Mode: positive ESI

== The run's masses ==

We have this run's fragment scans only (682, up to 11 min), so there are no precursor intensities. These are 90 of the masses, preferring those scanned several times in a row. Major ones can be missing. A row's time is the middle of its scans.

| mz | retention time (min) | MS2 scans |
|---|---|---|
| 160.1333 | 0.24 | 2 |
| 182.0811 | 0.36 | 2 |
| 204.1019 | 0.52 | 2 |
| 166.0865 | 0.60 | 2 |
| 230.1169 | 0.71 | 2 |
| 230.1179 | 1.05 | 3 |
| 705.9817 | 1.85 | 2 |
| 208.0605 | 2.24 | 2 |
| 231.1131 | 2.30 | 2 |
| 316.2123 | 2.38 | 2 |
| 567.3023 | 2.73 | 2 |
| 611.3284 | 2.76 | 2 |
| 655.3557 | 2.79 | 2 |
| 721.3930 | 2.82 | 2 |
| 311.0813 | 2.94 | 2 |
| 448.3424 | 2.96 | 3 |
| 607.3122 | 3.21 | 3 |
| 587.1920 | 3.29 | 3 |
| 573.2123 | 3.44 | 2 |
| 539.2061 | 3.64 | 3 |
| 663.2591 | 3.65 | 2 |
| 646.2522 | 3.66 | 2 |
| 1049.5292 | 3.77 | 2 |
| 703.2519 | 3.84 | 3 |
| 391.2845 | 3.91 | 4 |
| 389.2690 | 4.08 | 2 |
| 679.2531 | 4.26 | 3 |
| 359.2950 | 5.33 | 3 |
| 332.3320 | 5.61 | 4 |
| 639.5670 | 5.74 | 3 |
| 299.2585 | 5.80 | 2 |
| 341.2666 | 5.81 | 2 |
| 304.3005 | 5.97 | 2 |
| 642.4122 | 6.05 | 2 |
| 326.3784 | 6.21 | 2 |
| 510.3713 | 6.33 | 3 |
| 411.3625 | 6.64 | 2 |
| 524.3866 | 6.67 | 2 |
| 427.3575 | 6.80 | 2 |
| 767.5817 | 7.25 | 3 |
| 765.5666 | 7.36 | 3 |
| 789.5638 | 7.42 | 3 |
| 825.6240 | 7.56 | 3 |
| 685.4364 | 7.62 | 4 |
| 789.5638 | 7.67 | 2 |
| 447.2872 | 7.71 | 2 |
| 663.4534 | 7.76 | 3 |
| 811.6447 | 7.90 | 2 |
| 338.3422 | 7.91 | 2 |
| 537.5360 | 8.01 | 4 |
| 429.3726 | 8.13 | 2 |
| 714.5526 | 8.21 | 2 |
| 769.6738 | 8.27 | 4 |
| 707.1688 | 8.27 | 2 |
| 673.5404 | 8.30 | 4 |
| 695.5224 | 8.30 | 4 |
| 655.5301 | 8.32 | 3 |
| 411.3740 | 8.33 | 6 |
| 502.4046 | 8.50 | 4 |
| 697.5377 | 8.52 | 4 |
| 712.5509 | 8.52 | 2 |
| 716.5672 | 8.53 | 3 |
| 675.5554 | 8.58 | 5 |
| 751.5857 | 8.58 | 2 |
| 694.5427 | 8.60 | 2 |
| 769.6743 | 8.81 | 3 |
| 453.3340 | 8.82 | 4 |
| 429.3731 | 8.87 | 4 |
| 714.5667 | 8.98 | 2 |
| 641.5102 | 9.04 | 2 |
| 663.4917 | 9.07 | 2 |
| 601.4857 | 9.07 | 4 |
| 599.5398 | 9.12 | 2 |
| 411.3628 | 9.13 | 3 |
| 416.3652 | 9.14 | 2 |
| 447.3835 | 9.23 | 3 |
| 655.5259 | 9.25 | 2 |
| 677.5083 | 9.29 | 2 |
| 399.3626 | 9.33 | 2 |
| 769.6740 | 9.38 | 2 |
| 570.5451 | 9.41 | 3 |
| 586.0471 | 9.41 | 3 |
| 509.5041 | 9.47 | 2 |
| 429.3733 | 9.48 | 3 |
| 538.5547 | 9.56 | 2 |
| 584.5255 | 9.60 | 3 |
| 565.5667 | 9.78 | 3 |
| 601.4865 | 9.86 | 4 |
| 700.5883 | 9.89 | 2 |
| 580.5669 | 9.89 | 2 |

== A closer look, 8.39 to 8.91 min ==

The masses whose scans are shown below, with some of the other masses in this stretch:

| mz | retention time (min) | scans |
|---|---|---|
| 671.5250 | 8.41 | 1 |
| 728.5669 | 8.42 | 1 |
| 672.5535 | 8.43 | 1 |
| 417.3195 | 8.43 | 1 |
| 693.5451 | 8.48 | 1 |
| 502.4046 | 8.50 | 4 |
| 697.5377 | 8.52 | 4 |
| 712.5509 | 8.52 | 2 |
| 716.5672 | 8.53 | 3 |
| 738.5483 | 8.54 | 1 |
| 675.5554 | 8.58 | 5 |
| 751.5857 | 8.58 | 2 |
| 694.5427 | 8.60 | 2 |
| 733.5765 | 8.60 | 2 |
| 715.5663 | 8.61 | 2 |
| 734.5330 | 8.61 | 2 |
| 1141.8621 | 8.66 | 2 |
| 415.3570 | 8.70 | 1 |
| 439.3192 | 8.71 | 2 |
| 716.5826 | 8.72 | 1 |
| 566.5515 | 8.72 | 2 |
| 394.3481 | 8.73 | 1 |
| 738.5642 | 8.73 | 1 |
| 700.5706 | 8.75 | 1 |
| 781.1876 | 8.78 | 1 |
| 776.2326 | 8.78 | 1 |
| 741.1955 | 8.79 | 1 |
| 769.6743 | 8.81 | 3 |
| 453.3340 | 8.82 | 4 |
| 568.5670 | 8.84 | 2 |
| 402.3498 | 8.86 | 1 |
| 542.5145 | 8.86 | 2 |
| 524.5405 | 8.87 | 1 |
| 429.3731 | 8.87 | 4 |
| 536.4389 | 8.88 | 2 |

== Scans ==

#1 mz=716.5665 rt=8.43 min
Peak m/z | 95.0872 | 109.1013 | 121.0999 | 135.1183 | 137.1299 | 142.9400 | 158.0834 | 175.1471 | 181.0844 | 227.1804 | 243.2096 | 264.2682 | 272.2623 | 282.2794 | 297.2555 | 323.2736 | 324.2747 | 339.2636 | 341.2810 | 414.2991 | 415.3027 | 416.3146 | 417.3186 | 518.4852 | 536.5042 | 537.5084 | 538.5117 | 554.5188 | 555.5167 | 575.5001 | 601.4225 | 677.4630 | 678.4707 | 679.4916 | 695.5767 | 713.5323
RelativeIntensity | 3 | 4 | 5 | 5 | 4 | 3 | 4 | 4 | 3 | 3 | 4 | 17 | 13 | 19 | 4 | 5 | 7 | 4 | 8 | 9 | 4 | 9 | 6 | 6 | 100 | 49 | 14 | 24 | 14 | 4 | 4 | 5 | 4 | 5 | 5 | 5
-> Likely formula C40H77NO9 ([M+H]+, ion C40H78NO9+). (p = 0.93). Class: Sphingolipids.
Peak formulas, by exact mass: 109.1013 = C8H13+; 264.2682 = C18H34N+; 282.2794 = C18H36NO+; 323.2736 = C24H35+; 536.5042 = C34H66NO3+

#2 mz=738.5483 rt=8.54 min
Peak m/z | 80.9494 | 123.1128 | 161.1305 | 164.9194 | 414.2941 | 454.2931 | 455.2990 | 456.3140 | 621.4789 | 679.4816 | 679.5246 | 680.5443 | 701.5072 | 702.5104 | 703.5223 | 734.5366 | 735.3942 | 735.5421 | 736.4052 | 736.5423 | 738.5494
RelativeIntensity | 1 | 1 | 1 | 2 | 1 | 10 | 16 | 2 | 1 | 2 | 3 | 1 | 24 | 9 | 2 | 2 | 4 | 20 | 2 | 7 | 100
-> Comes out with scan 1, and together they fit one molecule, C40H77NO9, as [M+H]+ there and [M+Na]+ here. The ion is then C40H77NNaO9+.

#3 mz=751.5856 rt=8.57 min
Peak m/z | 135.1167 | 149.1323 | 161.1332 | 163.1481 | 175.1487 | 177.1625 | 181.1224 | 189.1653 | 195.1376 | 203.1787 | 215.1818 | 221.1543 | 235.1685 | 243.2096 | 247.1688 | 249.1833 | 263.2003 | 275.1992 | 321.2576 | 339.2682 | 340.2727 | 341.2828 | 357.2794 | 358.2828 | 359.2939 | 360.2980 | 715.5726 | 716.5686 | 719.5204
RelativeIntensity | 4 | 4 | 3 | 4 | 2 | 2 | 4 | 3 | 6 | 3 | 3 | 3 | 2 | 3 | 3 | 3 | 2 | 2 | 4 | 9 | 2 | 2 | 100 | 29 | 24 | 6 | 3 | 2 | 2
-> Likely formula C48H78O6 ([M+H]+, ion C48H79O6+). (p = 0.81). Class: Steroids and steroid derivatives.
Peak formulas, by exact mass: 149.1323 = C11H17+; 163.1481 = C12H19+; 195.1376 = C12H19O2+; 321.2576 = C24H33+; 339.2682 = C24H35O+; 357.2794 = C24H37O2+; 359.2939 = C24H39O2+
Ranked candidates for C48H78O6 [M+H]+: CC(CCC(=O)O)C1CCC2C3CCC4CC(OC(=O)CCC(C)C5CCC6C7CC(O)C8CC(O)CCC8(C)C7CCC56C)CCC4(C)C3CCC12C (0.12); CC(CCC(=O)OC1CCC2(C)C(CCC3C2CC(O)C2(C)C(C(C)CCC(=O)O)CCC32)C1)C1CCC2C3CCC4CC(O)CCC4(C)C3CCC12C (0.09); CC(CCC(=O)O)C1CCC2C3CCC4CC(OC(=O)CCC(C)C5CCC6C7CCC8CC(O)CCC8(C)C7CC(O)C56C)CCC4(C)C3CCC12C (0.08); CC(CCC(=O)OC1CCC2(C)C(C1)CC(O)C1C2CCC2(C)C(C(C)CCC(=O)O)CCC12)C1CCC2C3CCC4CC(O)CCC4(C)C3CCC12C (in silico) (0.06); CC(CCC(=O)O)C1CCC2C3CCC4CC(OC(=O)CCC(C)C5CCC6C7C(O)CC8CC(O)CCC8(C)C7CCC56C)CCC4(C)C3CCC12C (0.05); something else (0.60)

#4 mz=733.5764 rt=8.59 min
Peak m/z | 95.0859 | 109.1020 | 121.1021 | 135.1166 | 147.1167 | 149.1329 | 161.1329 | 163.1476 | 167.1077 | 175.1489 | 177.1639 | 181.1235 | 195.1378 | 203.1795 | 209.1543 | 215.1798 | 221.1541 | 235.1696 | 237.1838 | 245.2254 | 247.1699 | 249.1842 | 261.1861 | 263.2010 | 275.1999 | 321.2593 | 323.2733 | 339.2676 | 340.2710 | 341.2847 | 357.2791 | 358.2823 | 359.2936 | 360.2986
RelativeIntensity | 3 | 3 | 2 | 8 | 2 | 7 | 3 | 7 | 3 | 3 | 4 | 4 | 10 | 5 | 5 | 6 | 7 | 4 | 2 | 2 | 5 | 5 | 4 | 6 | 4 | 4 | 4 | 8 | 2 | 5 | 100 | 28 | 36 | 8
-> Appears at about the same time as scan 3, and the two masses fit one molecule, C48H78O6, as [M+H]+ there and [M+H-H2O]+ here. So this ion is probably C48H77O5+.
Peak formulas, by exact mass: 147.1167 = C11H15+; 149.1329 = C11H17+; 161.1329 = C12H17+; 163.1476 = C12H19+; 175.1489 = C13H19+; 177.1639 = C13H21+; 181.1235 = C11H17O2+; 195.1378 = C12H19O2+; 203.1795 = C15H23+; 215.1798 = C16H23+; 221.1541 = C14H21O2+; 235.1696 = C15H23O2+; 247.1699 = C16H23O2+; 249.1842 = C16H25O2+; 275.1999 = C18H27O2+; 339.2676 = C24H35O+; 341.2847 = C24H37O+; 357.2791 = C24H37O2+; 359.2936 = C24H39O2+

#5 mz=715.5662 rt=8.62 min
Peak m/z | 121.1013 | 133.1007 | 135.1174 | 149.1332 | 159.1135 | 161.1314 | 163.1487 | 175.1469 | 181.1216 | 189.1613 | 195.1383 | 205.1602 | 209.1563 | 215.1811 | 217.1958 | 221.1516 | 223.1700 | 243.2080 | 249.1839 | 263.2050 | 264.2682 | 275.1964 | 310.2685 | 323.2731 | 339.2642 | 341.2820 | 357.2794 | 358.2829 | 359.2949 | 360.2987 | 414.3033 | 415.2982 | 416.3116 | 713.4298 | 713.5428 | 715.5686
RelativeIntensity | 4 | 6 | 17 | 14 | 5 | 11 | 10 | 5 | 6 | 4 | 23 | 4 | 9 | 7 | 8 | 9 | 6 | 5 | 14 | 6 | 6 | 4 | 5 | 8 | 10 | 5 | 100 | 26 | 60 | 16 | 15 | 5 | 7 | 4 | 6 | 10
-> Comes out with scan 3, and together they fit one molecule, C48H78O6, as [M+H]+ there and [M+H-2H2O]+ here. From this scan alone: By mass alone: 163.1487 C12H19+, 149.1332 C11H17+, 135.1174 C10H15+, 133.1007 C10H13+. No formula scored well. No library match.

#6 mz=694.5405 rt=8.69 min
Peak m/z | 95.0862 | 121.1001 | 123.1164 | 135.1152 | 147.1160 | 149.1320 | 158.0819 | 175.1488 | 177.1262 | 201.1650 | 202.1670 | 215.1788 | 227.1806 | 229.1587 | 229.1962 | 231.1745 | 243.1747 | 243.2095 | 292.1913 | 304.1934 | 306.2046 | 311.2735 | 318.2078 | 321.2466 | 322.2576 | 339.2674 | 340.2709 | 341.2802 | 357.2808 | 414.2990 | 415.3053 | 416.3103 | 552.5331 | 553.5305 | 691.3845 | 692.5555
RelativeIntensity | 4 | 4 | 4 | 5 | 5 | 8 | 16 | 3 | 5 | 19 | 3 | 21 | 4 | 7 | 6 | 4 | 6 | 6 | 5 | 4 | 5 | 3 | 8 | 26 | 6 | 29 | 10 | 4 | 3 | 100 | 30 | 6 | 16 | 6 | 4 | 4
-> Best ion formula, uncertain: C44H72NO5+.

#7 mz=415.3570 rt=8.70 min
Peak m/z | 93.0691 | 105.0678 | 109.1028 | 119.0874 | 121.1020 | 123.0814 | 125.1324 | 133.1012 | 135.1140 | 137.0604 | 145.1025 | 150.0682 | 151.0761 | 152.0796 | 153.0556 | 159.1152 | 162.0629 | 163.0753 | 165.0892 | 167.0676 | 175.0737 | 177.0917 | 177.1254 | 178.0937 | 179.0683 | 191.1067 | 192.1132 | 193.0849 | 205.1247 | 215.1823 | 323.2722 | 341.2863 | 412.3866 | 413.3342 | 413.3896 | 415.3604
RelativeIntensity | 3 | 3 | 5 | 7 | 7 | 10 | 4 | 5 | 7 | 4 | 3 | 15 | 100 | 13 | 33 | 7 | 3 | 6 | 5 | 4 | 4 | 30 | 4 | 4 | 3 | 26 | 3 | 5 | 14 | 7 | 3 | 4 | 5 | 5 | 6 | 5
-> Best ion formula, uncertain: C28H47O2+. (p = 0.60).
Peak formulas, by exact mass: 121.1020 = C9H13+; 123.0814 = C8H11O+; 133.1012 = C10H13+; 137.0604 = C8H9O2+; 150.0682 = C9H10O2+•; 151.0761 = C9H11O2+; 163.0753 = C10H11O2+; 177.0917 = C11H13O2+; 191.1067 = C12H15O2+; 415.3604 = precursor
Ranked candidates for C28H46O2 [M+H]+: CC(C)=CCCC(C)CCCC(C)CCCC1(C)CCc2c(C)c(O)cc(C)c2O1 (0.19); CC(C)=CCCC(C)CCCC(C)CCCC1(C)CCc2cc(O)c(C)c(C)c2O1 (0.18); something else (0.63)

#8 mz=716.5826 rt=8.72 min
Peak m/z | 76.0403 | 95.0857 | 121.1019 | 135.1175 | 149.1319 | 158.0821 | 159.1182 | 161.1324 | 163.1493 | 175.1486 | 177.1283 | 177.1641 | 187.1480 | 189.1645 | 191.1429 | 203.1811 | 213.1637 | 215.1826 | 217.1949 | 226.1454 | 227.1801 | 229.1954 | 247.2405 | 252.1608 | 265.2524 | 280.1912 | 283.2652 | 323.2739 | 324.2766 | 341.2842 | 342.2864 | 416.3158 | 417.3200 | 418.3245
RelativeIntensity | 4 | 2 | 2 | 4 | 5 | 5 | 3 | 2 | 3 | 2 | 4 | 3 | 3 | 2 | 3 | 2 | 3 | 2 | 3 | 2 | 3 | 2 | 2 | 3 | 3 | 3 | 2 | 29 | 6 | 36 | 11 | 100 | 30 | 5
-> Likely formula C44H77NO6 ([M+H]+, ion C44H78NO6+). (p = 0.89). Class: Steroids and steroid derivatives.
Peak formulas, by exact mass: 135.1175 = C10H15+; 149.1319 = C11H17+; 158.0821 = C7H12NO3+; 323.2739 = C24H35+; 341.2842 = C24H37O+; 416.3158 = C26H42NO3+
Ranked candidates for C44H77NO6 [M+H]+: CCCCCCC(O)CCCCCCCCCCC(=O)OC1CCC2(C)C(CCC3C2CCC2(C)C(C(C)CCC(=O)NCC(=O)O)CCC32)C1 (in silico) (0.17); something else (0.83)

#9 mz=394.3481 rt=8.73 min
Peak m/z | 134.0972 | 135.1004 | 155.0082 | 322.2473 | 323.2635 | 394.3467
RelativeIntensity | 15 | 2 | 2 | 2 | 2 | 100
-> Tentatively DODPA, CC(C)(C)CC(C)(C)c1ccc(Nc2ccc(C(C)(C)CC(C)(C)C)cc2)cc1 (C28H43N, [M+H]+). This scan alone may not settle the call. (p = 0.63).
Peak formulas, by exact mass: 134.0972 = C9H12N+; 394.3467 = precursor
Ranked candidates for C28H43N [M+H]+: DODPA, CC(C)(C)CC(C)(C)c1ccc(Nc2ccc(C(C)(C)CC(C)(C)C)cc2)cc1 (0.63); something else (0.37)

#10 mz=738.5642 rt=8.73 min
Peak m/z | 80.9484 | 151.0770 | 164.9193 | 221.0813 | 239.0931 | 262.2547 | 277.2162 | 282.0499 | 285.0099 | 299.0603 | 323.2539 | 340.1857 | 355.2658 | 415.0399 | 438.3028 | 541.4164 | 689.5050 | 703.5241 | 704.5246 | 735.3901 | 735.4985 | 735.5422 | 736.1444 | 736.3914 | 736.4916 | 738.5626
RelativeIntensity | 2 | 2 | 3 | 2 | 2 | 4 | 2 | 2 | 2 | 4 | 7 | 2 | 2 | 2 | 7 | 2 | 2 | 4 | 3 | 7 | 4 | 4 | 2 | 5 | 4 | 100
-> Appears at about the same time as scan 8, and the two masses fit one molecule, C44H77NO6, as [M+H]+ there and [M+Na]+ here. The ion is then C44H77NNaO6+.

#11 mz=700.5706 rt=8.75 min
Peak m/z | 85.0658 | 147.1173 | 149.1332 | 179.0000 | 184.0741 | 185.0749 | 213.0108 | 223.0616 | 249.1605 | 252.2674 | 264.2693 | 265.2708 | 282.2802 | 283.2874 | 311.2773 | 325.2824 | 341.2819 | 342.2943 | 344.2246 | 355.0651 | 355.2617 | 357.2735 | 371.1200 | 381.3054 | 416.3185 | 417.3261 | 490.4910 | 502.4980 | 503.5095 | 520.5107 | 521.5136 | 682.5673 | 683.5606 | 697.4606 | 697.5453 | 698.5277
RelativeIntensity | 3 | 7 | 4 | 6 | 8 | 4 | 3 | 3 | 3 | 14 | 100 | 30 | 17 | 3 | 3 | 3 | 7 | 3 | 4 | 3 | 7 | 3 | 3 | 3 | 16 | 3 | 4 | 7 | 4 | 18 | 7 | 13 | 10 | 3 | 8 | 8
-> HexCer 18:1;O2/16:0, C40H77NO8, [M+H]+; hexosylceramide by its class-specific fragments.
Peak formulas, by exact mass: 147.1173 = C11H15+; 264.2693 = C18H34N+; 282.2802 = C18H36NO+; 502.4980 = C34H64NO+; 520.5107 = C34H66NO2+

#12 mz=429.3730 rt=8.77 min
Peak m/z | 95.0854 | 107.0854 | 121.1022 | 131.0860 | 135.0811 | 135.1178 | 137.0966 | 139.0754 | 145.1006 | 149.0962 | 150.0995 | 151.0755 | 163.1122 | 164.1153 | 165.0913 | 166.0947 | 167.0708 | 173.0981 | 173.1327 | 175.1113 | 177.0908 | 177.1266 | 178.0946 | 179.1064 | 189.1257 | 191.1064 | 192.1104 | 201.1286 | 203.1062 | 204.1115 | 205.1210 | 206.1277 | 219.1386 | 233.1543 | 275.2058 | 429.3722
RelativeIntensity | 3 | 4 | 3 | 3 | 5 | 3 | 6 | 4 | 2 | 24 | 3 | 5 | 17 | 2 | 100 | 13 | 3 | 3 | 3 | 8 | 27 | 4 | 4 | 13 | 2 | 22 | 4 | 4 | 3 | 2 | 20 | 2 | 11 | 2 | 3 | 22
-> Likely formula C29H48O2 ([M+H]+, ion C29H49O2+). (p = 0.72). Class: Prenol lipids.
Peak formulas, by exact mass: 135.0811 = C9H11O+; 137.0966 = C9H13O+; 139.0754 = C8H11O2+; 149.0962 = C10H13O+; 151.0755 = C9H11O2+; 163.1122 = C11H15O+; 165.0913 = C10H13O2+; 175.1113 = C12H15O+; 177.0908 = C11H13O2+; 177.1266 = C12H17O+; 179.1064 = C11H15O2+; 191.1064 = C12H15O2+; 201.1286 = C14H17O+; 219.1386 = C14H19O2+; 429.3722 = precursor

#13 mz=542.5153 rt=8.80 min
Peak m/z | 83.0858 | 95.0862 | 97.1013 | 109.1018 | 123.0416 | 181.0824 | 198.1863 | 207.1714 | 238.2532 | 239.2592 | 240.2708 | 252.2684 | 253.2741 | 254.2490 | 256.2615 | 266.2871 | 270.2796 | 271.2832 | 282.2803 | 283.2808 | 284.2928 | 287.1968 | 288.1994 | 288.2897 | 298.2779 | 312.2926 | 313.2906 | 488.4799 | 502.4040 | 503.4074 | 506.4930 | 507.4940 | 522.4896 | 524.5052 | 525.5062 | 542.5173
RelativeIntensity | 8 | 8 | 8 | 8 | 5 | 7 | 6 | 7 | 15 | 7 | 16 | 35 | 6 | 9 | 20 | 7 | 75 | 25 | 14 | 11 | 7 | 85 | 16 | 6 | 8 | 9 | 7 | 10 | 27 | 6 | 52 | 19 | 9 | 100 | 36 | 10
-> Likely formula C33H67NO4 ([M+H]+, ion C33H68NO4+). (p = 0.93). Class: Sphingolipids. This scan alone may not settle the call.
Peak formulas, by exact mass: 83.0858 = C6H11+; 95.0862 = C7H11+; 97.1013 = C7H13+; 109.1018 = C8H13+; 198.1863 = C12H24NO+; 238.2532 = C16H32N+; 252.2684 = C17H34N+; 254.2490 = C16H32NO+; 270.2796 = C17H36NO+; 282.2803 = C18H36NO+; 288.2897 = C17H38NO2+; 506.4930 = C33H64NO2+; 524.5052 = C33H66NO3+; 542.5173 = precursor

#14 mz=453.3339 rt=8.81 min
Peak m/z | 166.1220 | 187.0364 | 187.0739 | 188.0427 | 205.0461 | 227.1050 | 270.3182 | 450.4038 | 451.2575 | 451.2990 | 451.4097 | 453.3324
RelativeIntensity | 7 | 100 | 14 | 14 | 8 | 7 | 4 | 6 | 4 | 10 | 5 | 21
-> The ion is C28H46NaO3+. Another ion of the same compound would help confirm this. (p = 0.95).
Peak formulas, by exact mass: 187.0364 = C9H8NaO3+; 187.0739 = C10H12NaO2+; 227.1050 = C13H16NaO2+; 453.3324 = precursor

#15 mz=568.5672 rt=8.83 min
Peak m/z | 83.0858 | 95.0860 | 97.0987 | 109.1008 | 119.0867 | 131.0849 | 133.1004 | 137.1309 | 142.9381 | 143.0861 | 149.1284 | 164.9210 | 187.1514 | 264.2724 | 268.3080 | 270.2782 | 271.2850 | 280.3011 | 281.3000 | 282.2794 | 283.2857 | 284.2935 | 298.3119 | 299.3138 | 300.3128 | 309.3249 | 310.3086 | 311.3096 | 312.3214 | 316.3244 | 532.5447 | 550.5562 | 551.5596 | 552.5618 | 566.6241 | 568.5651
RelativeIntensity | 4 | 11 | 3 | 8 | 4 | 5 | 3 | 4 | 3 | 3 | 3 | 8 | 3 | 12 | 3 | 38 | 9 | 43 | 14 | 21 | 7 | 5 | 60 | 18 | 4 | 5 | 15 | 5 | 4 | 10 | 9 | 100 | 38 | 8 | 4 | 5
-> Probably Cer 36:0;O2, C36H73NO3, as [M+H]+. (p = 0.71).
Peak formulas, by exact mass: 83.0858 = C6H11+; 95.0860 = C7H11+; 109.1008 = C8H13+; 131.0849 = C10H11+; 280.3011 = C19H38N+; 282.2794 = C18H36NO+; 298.3119 = C19H40NO+; 532.5447 = C36H70NO+; 550.5562 = C36H72NO2+; 568.5651 = precursor

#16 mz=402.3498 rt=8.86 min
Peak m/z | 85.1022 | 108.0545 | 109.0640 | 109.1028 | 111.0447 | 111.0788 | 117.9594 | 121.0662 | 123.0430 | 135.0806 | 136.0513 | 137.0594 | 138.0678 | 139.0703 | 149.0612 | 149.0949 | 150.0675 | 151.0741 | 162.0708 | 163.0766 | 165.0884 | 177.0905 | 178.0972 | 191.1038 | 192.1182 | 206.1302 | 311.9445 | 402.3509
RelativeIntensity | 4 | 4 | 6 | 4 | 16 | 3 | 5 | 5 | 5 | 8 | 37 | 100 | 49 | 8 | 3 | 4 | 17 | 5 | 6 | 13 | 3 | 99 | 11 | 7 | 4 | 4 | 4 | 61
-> By mass alone: 135.0806 C9H11O+, 111.0447 C6H7O2+. Formula candidates: C23H49NO2P+ 0.15. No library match.

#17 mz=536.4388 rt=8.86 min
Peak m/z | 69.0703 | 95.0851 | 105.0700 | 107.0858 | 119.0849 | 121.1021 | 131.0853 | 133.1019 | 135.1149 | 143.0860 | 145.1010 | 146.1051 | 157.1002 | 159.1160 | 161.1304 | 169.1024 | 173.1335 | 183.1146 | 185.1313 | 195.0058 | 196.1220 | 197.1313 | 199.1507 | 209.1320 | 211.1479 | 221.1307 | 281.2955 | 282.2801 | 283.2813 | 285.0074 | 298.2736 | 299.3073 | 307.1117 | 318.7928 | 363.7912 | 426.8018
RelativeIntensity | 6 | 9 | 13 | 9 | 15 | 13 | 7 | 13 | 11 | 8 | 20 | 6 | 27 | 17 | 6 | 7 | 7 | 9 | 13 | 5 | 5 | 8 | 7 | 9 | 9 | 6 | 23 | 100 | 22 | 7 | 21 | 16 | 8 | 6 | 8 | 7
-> By mass alone: 145.1010 C11H13+, 143.0860 C11H11+, 133.1019 C10H13+, 131.0853 C10H11+, 107.0858 C8H11+, 105.0700 C8H9+, 95.0851 C7H11+, 69.0703 C5H9+. No formula scored well. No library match.

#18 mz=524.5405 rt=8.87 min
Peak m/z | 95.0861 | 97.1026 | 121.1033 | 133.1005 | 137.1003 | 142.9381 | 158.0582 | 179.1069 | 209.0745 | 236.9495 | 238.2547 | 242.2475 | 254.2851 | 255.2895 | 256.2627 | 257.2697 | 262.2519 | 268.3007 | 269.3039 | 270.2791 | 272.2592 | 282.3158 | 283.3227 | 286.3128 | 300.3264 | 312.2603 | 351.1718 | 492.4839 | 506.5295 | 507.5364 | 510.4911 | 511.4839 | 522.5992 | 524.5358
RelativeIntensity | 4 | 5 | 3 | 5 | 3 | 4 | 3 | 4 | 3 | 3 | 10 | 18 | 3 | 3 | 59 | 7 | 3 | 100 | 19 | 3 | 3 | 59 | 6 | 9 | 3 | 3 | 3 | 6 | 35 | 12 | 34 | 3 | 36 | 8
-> Likely formula C34H69NO2 ([M+H]+, ion C34H70NO2+). (p = 0.93).
Peak formulas, by exact mass: 95.0861 = C7H11+; 133.1005 = C10H13+; 242.2475 = C15H32NO+; 256.2627 = C16H34NO+; 268.3007 = C18H38N+; 282.3158 = C19H40N+; 506.5295 = C34H68NO+; 524.5358 = precursor

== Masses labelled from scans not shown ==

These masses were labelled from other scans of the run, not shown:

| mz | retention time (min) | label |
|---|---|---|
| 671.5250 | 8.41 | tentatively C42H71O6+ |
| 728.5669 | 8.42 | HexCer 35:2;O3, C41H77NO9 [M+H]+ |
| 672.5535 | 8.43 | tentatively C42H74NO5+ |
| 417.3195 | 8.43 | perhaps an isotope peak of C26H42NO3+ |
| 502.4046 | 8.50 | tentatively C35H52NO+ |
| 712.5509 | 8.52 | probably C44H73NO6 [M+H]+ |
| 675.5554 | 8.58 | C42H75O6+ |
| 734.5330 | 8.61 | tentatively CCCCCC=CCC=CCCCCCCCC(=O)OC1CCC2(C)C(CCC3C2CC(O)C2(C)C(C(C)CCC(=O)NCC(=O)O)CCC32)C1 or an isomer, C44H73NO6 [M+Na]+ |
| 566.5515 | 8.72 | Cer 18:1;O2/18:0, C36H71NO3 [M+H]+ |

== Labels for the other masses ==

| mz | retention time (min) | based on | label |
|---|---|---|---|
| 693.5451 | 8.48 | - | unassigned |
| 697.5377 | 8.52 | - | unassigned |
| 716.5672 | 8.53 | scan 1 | probably C40H77NO9 [M+H]+ |
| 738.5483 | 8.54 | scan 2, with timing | probably [M+Na]+ of the molecule that gives 716.5672 (C40H77NO9) |
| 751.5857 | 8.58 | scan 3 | probably C48H78O6 [M+H]+ |
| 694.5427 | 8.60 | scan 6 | tentatively C44H72NO5+ |
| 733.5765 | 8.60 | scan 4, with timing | probably [M+H-H2O]+ of the molecule that gives 751.5857 (C48H78O6) |
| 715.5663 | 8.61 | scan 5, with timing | probably [M+H-2H2O]+ of the molecule that gives 751.5857 (C48H78O6) |
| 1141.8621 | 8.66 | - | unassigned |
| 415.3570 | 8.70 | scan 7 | tentatively C28H47O2+ |
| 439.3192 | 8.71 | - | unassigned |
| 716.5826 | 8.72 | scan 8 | probably C44H77NO6 [M+H]+ |
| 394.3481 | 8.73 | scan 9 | tentatively DODPA, C28H43N [M+H]+, usually a lab contaminant |
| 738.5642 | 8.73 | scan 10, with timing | probably [M+Na]+ of the molecule that gives 716.5826 (C44H77NO6) |
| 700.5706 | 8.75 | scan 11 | HexCer 18:1;O2/16:0, C40H77NO8 [M+H]+ |
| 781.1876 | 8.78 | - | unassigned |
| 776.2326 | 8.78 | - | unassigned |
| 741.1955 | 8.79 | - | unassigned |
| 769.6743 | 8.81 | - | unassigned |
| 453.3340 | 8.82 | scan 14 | probably C28H46NaO3+ |
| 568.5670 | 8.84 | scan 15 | likely Cer 36:0;O2, C36H73NO3 [M+H]+ |
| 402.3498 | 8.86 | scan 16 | unassigned |
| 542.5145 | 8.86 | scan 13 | probably C33H67NO4 [M+H]+ |
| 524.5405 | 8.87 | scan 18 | probably C34H69NO2 [M+H]+ |
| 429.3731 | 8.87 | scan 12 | probably C29H48O2 [M+H]+ |
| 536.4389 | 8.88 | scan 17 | unassigned |

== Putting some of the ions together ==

- At 8.53 min, 2 masses probably come from one molecule, C40H77NO9: 716.5672 [M+H]+ and 738.5483 [M+Na]+.
- At 8.58 min, 3 masses probably come from one molecule, C48H78O6: 751.5857 [M+H]+, 733.5765 [M+H-H2O]+ and 715.5663 [M+H-2H2O]+.
- At 8.72 min, 2 masses probably come from one molecule, C44H77NO6: 716.5826 [M+H]+ and 738.5642 [M+Na]+.